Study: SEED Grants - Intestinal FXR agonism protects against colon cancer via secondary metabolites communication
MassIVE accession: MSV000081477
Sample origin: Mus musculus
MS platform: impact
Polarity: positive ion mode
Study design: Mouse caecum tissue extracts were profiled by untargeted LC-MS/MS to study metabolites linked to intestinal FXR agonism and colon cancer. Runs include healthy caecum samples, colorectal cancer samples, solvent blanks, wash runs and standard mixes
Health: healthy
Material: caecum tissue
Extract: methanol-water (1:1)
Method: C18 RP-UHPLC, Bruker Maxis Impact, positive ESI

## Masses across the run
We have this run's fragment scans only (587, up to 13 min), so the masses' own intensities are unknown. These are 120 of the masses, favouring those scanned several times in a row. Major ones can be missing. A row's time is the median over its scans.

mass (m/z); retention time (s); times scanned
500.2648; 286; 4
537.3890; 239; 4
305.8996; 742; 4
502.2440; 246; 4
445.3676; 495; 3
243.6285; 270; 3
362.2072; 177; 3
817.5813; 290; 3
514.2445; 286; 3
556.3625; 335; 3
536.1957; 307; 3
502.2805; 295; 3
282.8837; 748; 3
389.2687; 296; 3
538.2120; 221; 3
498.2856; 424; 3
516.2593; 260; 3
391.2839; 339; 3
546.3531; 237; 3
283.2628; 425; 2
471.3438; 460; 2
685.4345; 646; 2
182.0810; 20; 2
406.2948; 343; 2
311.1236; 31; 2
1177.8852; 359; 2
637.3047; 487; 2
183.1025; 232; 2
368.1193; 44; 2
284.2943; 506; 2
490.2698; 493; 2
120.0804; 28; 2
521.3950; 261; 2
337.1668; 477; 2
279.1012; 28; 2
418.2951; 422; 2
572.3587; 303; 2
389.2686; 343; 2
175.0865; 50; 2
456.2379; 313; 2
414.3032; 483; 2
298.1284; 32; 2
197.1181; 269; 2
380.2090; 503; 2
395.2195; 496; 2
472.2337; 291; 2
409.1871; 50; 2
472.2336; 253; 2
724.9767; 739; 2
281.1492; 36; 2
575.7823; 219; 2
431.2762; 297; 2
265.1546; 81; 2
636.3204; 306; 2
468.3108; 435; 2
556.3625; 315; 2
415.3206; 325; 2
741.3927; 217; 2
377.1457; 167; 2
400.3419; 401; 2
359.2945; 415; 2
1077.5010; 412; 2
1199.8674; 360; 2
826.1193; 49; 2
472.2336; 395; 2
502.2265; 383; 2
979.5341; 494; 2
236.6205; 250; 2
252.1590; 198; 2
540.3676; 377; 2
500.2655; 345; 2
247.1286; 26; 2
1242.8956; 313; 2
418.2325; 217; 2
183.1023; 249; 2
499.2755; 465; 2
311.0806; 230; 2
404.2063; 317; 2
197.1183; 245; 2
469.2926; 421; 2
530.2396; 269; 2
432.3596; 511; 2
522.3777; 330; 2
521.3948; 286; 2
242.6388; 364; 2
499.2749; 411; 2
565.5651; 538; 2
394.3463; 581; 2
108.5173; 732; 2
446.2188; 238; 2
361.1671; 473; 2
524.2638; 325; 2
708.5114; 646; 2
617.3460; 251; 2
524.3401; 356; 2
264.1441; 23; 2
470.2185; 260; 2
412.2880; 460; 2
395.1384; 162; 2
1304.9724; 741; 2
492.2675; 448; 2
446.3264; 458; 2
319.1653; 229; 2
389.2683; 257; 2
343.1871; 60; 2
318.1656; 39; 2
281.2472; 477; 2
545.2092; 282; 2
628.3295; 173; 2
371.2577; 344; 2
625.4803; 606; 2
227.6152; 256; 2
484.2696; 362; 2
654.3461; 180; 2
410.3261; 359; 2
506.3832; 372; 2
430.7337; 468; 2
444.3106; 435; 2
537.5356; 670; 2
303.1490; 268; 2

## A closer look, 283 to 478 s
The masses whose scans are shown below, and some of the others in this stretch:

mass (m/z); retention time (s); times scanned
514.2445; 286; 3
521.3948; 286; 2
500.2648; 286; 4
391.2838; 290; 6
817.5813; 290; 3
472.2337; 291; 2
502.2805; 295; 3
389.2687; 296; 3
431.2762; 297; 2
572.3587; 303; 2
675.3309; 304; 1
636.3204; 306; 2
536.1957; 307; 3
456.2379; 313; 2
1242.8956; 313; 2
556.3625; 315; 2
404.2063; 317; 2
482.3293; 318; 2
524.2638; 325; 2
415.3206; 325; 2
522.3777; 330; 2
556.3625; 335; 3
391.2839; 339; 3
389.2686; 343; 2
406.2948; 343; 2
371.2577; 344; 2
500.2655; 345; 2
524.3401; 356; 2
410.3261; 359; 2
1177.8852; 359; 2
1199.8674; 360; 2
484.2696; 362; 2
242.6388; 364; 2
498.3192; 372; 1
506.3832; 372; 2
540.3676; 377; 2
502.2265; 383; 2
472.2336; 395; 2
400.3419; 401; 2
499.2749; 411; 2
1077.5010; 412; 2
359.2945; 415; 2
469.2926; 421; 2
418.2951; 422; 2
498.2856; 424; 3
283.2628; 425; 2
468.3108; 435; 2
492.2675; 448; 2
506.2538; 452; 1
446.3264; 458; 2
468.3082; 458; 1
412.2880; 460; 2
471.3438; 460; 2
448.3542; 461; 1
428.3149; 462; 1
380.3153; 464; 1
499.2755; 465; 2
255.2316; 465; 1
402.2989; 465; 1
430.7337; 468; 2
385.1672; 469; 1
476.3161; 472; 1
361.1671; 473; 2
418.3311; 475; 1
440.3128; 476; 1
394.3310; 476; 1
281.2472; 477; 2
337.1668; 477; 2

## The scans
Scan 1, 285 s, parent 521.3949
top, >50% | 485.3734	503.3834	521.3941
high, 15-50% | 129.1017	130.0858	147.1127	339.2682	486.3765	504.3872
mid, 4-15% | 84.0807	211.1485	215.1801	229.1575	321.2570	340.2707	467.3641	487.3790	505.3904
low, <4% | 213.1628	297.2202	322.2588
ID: [M+H]+ of Lys-DCA (C30H52N2O5); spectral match. C12(C)C(O)CC3C(CCC4CC(O)CCC43C)C1CCC2C(C)CCC(=O)NC(CCCCN)C(=O)O Could also be Lys-CDCA (CC(CCC(=O)NC(CCCCN)C(=O)O)C1CCC2C3C(O)CC4CC(O)CCC4(C)C3CCC12C).
Peaks:
- 521.3941 C30H53N2O5+ (precursor)
- 503.3834 C30H51N2O4+ (loss of H2O)
- 485.3734 C30H49N2O3+ (loss of 2 H2O)
- 229.1575 C16H21O+
- 213.1628 C16H21+
- 211.1485 C16H19+
- 147.1127 C6H15N2O2+
- 130.0858 C6H12NO2+
- 129.1017 C6H13N2O+
- 84.0807 C5H10N+

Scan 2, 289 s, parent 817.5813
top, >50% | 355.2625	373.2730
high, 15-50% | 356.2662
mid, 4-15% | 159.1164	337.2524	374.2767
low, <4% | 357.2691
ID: Ion formula C48H81O10+; adduct and structure open. Estimated probability 1.00.
Peaks:
- 373.2730 C24H37O3+
- 355.2625 C24H35O2+
- 337.2524 C24H33O+
- 159.1164 C12H15+

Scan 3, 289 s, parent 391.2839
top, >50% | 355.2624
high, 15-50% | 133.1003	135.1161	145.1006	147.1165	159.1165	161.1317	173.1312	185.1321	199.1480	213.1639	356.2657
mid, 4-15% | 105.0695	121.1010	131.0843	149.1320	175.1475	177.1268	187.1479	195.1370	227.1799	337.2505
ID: Ion C24H39O4+, likely [M+H]+ of C24H38O4; structure open. Estimated probability 0.81. Likely class: Steroids and steroid derivatives.
Peaks:
- 355.2624 C24H35O2+ (loss of 2 H2O)
- 337.2505 C24H33O+ (loss of 3 H2O)
- 213.1639 C16H21+ (loss of C8H18O4)
- 199.1480 C15H19+ (loss of C9H20O4)
- 195.1370 C12H19O2+ (loss of C12H20O2)
- 187.1479 C14H19+
- 185.1321 C14H17+
- 177.1268 C12H17O+
- 175.1475 C13H19+
- 173.1312 C13H17+
- 161.1317 C12H17+
- 159.1165 C12H15+
- 149.1320 C11H17+
- 147.1165 C11H15+
- 145.1006 C11H13+
- 135.1161 C10H15+
- 133.1003 C10H13+
- 131.0843 C10H11+
- 121.1010 C9H13+
- 105.0695 C8H9+
Ranked candidates:
- CC(CCC(=O)O)C1CCC2C3CC(=O)C4CC(O)CCC4(C)C3CCC12C as [M+H]+ (0.16)
- 3beta,7beta-Dihydroxychol-5-en-24-oic Acid, CC(CCC(=O)O)C1CCC2C3C(O)C=C4CC(O)CCC4(C)C3CCC12C as [M+H]+ (0.06)
- Muricholic acid, CC(CCC(=O)O)C1CCC2C3C(O)C(O)C4CC(O)CCC4(C)C3CCC12C as [M+H-H2O]+ (0.04)
- 12alpha-hydroxy-3-oxo-5beta-cholan-24-oate, CC(CCC(=O)O)C1CCC2C3CCC4CC(=O)CCC4(C)C3CC(O)C12C as [M+H]+ (0.04)
- not listed (0.70)

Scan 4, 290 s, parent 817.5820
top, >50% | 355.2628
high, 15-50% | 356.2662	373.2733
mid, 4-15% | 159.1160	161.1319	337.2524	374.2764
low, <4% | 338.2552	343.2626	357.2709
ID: Ion formula C48H81O10+; adduct and structure open. Estimated probability 1.00.
Peaks:
- 373.2733 C24H37O3+
- 355.2628 C24H35O2+
- 337.2524 C24H33O+
- 161.1319 C12H17+
- 159.1160 C12H15+

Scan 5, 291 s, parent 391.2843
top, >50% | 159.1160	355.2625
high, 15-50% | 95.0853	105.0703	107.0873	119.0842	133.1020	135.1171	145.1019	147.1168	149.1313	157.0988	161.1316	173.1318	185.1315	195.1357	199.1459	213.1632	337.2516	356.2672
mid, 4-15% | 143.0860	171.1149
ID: Ion formula C24H39O4+; adduct and structure open. Estimated probability 1.00. Likely class: Steroids and steroid derivatives.
Peaks:
- 355.2625 C24H35O2+ (loss of 2 H2O)
- 337.2516 C24H33O+ (loss of 3 H2O)
- 213.1632 C16H21+ (loss of C8H18O4)
- 185.1315 C14H17+
- 173.1318 C13H17+
- 161.1316 C12H17+
- 159.1160 C12H15+
- 149.1313 C11H17+
- 147.1168 C11H15+
- 143.0860 C11H11+
- 135.1171 C10H15+
- 105.0703 C8H9+
- 95.0853 C7H11+

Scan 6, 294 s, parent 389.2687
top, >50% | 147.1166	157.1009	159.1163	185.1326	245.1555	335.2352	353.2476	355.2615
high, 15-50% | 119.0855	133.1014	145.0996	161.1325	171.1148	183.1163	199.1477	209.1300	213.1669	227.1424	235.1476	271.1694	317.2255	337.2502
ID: Ion formula C24H37O4+; adduct and structure open. Estimated probability 1.00. Likely class: Steroids and steroid derivatives.
Peaks:
- 353.2476 C24H33O2+ (loss of 2 H2O)
- 335.2352 C24H31O+ (loss of 3 H2O)
- 317.2255 C24H29+
- 271.1694 C18H23O2+ (loss of C6H14O2)
- 227.1424 C16H19O+ (loss of C8H18O3)
- 199.1477 C15H19+ (loss of C9H18O4)
- 185.1326 C14H17+
- 183.1163 C14H15+
- 161.1325 C12H17+
- 159.1163 C12H15+
- 157.1009 C12H13+
- 147.1166 C11H15+
- 133.1014 C10H13+
- 119.0855 C9H11+

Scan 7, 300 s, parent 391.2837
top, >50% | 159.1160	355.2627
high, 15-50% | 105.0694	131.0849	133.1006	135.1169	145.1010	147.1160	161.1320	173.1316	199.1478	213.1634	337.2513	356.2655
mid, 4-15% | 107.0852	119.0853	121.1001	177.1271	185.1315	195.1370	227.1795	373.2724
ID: Ion formula C24H39O4+; adduct and structure open. Estimated probability 1.00. Likely class: Steroids and steroid derivatives.
Peaks:
- 373.2724 C24H37O3+ (loss of H2O)
- 355.2627 C24H35O2+ (loss of 2 H2O)
- 337.2513 C24H33O+ (loss of 3 H2O)
- 227.1795 C17H23+ (loss of C7H16O4)
- 213.1634 C16H21+ (loss of C8H18O4)
- 199.1478 C15H19+ (loss of C9H20O4)
- 195.1370 C12H19O2+ (loss of C12H20O2)
- 185.1315 C14H17+
- 177.1271 C12H17O+
- 173.1316 C13H17+
- 161.1320 C12H17+
- 159.1160 C12H15+
- 147.1160 C11H15+
- 145.1010 C11H13+
- 135.1169 C10H15+
- 133.1006 C10H13+
- 131.0849 C10H11+
- 121.1001 C9H13+
- 119.0853 C9H11+
- 107.0852 C8H11+
- 105.0694 C8H9+

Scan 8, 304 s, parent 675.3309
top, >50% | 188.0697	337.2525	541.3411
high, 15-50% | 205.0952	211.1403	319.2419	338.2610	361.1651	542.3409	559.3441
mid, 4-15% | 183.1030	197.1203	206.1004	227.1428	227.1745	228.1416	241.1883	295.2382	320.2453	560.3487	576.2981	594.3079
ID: Tentative composition C35H51N2O9S+. Estimated probability 0.52.
Peaks:
- 594.3079 C31H48NO8S+ (loss of C4H3NO)
- 576.2981 C31H46NO7S+ (loss of C4H5NO2)
- 559.3441 C33H51O5S+ (loss of C2N2O4)
- 542.3409 C33H50O4S+•
- 361.1651 C23H23NO3+•
- 337.2525 C24H33O+
- 319.2419 C24H31+
- 295.2382 C17H31N2O2+
- 228.1416 C12H22NOS+
- 227.1745 C12H23N2O2+
- 227.1428 C16H19O+
- 197.1203 C14H15N+•
- 188.0697 C11H10NO2+
- 183.1030 C13H13N+•

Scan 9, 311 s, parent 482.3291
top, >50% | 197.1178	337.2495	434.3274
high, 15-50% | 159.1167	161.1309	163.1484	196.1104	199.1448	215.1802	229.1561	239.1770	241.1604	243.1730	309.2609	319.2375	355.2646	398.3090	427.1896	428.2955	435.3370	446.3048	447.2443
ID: Ion formula C27H48NO4S+; adduct and structure open. This scan alone may not settle the call.

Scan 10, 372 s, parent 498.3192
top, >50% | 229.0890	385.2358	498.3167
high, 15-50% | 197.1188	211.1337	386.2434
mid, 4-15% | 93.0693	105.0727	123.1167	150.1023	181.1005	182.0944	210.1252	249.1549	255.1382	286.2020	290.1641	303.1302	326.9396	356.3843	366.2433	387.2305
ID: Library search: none. No formula scored well. By mass alone: 150.1023 C8H12N3+, 123.1167 C9H15+, 93.0693 C7H9+.

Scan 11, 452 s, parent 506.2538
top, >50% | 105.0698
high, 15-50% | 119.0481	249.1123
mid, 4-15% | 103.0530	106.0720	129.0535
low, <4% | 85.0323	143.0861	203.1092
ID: [M+NH4]+ of C30H32O6; a weak lead is Cc1ccc(C2OCC(C3OC(c4ccc(C)cc4)OC4COC(c5ccc(C)cc5)OC43)O2)cc1 or something close to it. Estimated probability 0.51.
Peaks:
- 249.1123 C14H17O4+
- 129.0535 C6H9O3+
- 119.0481 C8H7O+
- 105.0698 C8H9+
- 103.0530 C8H7+
Ranked candidates for C30H32O6 [M+NH4]+:
- Cc1ccc(C2OCC(C3OC(c4ccc(C)cc4)OC4COC(c5ccc(C)cc5)OC43)O2)cc1 (0.19)
- not listed (0.81)

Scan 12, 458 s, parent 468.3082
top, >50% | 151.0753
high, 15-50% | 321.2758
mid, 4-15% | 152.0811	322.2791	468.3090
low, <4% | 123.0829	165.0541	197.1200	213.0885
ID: Tentatively the lipid FA 18:1 amide of tyrosine (C27H43NO4, [M+Na]+). Another ion of the same compound would help confirm this. Estimated probability 0.69.
Peaks:
- 321.2758 C19H38NaO2+ (loss of C8H5NO2)
- 151.0753 C9H11O2+

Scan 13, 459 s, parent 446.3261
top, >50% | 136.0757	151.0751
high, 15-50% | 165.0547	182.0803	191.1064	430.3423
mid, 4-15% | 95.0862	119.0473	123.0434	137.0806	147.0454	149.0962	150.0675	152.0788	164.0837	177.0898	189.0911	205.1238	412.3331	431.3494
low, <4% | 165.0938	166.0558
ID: Appears at about the same time as scan 12, and the two masses fit one molecule, C27H43NO4, as [M+Na]+ there and [M+H]+ here. So this ion is probably C27H44NO4+.
Peaks:
- 191.1064 C12H15O2+
- 189.0911 C12H13O2+
- 182.0803 C9H12NO3+
- 177.0898 C11H13O2+
- 165.0547 C9H9O3+
- 151.0751 C9H11O2+
- 150.0675 C9H10O2+•
- 149.0962 C10H13O+
- 136.0757 C8H10NO+
- 123.0434 C7H7O2+
- 95.0862 C7H11+

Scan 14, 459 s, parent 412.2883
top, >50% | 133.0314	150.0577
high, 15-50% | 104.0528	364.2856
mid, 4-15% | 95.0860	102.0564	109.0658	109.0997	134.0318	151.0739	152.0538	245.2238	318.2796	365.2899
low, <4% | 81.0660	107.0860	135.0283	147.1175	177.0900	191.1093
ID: Tentatively the lipid FA 18:2 amide of methionine (C23H41NO3S, [M+H]+). Estimated probability 0.59.
Peaks:
- 150.0577 C5H12NO2S+
- 133.0314 C5H9O2S+
- 104.0528 C4H10NS+
- 95.0860 C7H11+

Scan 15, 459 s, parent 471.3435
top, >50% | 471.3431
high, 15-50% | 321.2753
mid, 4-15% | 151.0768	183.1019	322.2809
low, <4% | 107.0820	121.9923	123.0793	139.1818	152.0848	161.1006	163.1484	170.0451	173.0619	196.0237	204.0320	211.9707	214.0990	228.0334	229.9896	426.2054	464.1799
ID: Tentative composition C28H48NaO4+. Estimated probability 0.66.
Peaks:
- 471.3431 C28H48NaO4+ (precursor)
- 321.2753 C19H38NaO2+ (loss of C9H10O2)
- 183.1019 C10H15O3+
- 163.1484 C12H19+

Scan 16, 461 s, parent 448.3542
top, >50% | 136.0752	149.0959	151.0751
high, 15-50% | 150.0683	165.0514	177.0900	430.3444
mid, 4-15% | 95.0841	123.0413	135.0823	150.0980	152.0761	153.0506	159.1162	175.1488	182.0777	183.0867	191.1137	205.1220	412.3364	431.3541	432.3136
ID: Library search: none. Formula candidates: C24H51NO4P+ 0.72; C26H46N3O3+ 0.13. The first would be C24H50NO4P as [M+H]+. Assuming C24H51NO4P+: assigned product ions: 430.3444 C24H49NO3P+, 159.1162 C12H15+, 149.0959 C10H13O+, 136.0752 C8H10NO+.

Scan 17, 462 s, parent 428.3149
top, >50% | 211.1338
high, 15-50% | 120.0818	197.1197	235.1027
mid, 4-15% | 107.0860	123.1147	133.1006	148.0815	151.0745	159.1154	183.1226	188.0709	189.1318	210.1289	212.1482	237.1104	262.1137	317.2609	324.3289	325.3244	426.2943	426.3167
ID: Tentative composition C27H42NO3+.

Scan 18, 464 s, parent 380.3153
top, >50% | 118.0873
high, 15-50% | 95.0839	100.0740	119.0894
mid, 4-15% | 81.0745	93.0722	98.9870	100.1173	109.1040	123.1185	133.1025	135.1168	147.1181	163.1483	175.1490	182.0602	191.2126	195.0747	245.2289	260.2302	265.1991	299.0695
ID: Ion formula C23H42NO3+; adduct and structure open.

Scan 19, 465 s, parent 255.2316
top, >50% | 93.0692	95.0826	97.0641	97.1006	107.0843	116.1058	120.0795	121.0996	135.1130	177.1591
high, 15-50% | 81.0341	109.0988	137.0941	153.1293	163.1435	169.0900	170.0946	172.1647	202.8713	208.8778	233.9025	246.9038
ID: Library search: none. No formula scored well. By mass alone: 97.1006 C7H13+.

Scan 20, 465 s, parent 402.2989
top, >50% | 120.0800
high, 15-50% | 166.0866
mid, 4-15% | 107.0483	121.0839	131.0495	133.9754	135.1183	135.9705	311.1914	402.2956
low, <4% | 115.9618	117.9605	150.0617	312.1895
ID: Likely the lipid FA 16:1 amide of phenylalanine (C25H39NO3, [M+H]+). Estimated probability 0.76.
Peaks:
- 402.2956 C25H40NO3+ (precursor)
- 166.0866 C9H12NO2+
- 131.0495 C9H7O+
- 120.0800 C8H10N+
- 107.0483 C7H7O+

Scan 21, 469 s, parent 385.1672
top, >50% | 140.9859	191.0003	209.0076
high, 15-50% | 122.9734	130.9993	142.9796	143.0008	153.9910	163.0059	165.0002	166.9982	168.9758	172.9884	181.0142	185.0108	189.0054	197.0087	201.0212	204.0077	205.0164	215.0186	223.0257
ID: Reads as metal adduct ion. Estimated probability 0.65.

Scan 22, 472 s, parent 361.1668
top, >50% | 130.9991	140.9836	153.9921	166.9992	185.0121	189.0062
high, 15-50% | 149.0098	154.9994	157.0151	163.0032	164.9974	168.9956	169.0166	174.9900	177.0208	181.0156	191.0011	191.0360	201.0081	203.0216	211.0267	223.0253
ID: Reads as metal adduct ion. Estimated probability 0.82.

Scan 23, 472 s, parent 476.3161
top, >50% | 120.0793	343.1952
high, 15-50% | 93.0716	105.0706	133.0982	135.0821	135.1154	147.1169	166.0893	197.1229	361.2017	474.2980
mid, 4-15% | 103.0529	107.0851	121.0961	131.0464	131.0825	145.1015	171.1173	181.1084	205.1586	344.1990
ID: Ion formula C31H42NO3+; adduct and structure open.

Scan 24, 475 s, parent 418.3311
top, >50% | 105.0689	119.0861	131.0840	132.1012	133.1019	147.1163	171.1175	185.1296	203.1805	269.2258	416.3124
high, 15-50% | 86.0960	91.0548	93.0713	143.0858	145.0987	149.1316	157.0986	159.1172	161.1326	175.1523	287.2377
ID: Tentative composition C26H44NO3+. This scan alone may not settle the call.

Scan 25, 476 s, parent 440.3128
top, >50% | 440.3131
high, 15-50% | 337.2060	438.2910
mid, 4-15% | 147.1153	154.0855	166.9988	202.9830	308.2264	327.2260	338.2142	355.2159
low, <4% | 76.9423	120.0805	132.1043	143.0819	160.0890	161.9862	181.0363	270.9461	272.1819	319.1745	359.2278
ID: Tentative composition C26H43NNaO3+. Another ion of the same compound would help confirm this.

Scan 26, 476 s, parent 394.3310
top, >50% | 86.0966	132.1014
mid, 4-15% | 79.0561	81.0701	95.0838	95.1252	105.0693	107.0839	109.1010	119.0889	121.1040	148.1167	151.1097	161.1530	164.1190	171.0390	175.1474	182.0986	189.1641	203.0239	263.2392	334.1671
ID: Likely the lipid FA 18:2 amide of leucine (C24H43NO3, [M+H]+). Estimated probability 0.76.
Peaks:
- 189.1641 C14H21+
- 175.1474 C13H19+
- 161.1530 C9H21O2+
- 132.1014 C6H14NO2+
- 109.1010 C8H13+
- 105.0693 C8H9+
- 86.0966 C5H12N+
- 81.0701 C6H9+

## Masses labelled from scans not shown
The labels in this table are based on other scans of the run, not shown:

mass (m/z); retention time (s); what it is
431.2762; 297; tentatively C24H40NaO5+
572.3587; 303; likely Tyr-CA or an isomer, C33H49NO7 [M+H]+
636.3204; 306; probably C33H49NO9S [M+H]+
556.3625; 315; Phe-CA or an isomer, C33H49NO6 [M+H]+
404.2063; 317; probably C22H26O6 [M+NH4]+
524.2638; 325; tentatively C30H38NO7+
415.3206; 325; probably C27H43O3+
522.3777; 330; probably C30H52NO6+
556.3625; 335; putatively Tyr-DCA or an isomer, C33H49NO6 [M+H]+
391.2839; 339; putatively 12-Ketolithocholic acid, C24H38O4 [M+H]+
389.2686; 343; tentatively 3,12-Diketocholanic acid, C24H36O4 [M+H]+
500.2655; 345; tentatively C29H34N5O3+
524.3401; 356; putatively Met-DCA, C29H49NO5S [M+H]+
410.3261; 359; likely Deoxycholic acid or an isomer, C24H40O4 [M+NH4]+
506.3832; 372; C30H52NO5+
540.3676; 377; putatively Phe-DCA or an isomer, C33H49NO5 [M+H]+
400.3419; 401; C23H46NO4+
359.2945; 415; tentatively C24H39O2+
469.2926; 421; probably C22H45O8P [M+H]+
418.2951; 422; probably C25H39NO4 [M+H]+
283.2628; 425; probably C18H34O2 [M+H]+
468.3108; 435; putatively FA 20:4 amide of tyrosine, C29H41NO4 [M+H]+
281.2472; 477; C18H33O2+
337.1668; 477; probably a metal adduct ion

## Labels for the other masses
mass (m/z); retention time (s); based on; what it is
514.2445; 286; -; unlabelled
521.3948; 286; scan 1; putatively Lys-DCA or an isomer, C30H52N2O5 [M+H]+
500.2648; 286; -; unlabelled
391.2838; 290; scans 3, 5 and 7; probably C24H38O4 [M+H]+
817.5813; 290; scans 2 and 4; C48H81O10+
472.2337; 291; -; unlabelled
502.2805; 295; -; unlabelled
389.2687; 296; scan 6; C24H37O4+
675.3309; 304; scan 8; tentatively C35H51N2O9S+
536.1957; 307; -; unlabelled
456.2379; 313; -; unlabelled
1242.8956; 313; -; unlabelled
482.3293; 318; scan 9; probably C27H48NO4S+
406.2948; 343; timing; probably [M+NH4]+ of the molecule that gives 389.2686 (tentatively 3,12-Diketocholanic acid)
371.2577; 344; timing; probably [M+H-H2O]+ of the molecule that gives 389.2686 (tentatively 3,12-Diketocholanic acid)
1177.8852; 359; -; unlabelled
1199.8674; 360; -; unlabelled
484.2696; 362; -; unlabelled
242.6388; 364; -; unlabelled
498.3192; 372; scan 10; unlabelled
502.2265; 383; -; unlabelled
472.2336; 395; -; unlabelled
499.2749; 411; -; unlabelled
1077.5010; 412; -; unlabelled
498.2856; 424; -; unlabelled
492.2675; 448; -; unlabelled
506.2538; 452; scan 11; tentatively Cc1ccc(C2OCC(C3OC(c4ccc(C)cc4)OC4COC(c5ccc(C)cc5)OC43)O2)cc1 or an isomer, C30H32O6 [M+NH4]+, usually a lab contaminant
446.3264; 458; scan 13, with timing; probably [M+H]+ of the molecule that gives 468.3082 (tentatively FA 18:1 amide of tyrosine)
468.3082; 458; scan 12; tentatively FA 18:1 amide of tyrosine, C27H43NO4 [M+Na]+
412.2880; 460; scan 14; tentatively FA 18:2 amide of methionine, C23H41NO3S [M+H]+
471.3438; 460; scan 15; tentatively C28H48NaO4+
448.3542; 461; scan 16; unlabelled
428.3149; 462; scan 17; tentatively C27H42NO3+
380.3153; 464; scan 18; probably C23H42NO3+
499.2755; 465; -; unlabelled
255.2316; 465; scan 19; unlabelled
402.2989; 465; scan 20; likely FA 16:1 amide of phenylalanine, C25H39NO3 [M+H]+
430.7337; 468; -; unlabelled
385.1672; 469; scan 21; probably a metal adduct ion
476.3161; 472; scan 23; probably C31H42NO3+
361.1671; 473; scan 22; probably a metal adduct ion
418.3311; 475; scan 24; tentatively C26H44NO3+
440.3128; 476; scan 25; tentatively C26H43NNaO3+
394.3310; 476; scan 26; likely FA 18:2 amide of leucine, C24H43NO3 [M+H]+

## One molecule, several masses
- At 343 s, 3 masses probably come from one molecule, tentatively 3,12-Diketocholanic acid (C24H36O4): 389.2686 [M+H]+, 406.2948 [M+NH4]+ and 371.2577 [M+H-H2O]+.
- At 458 s, 2 masses probably come from one molecule, tentatively FA 18:1 amide of tyrosine (C27H43NO4): 468.3082 [M+Na]+ and 446.3264 [M+H]+.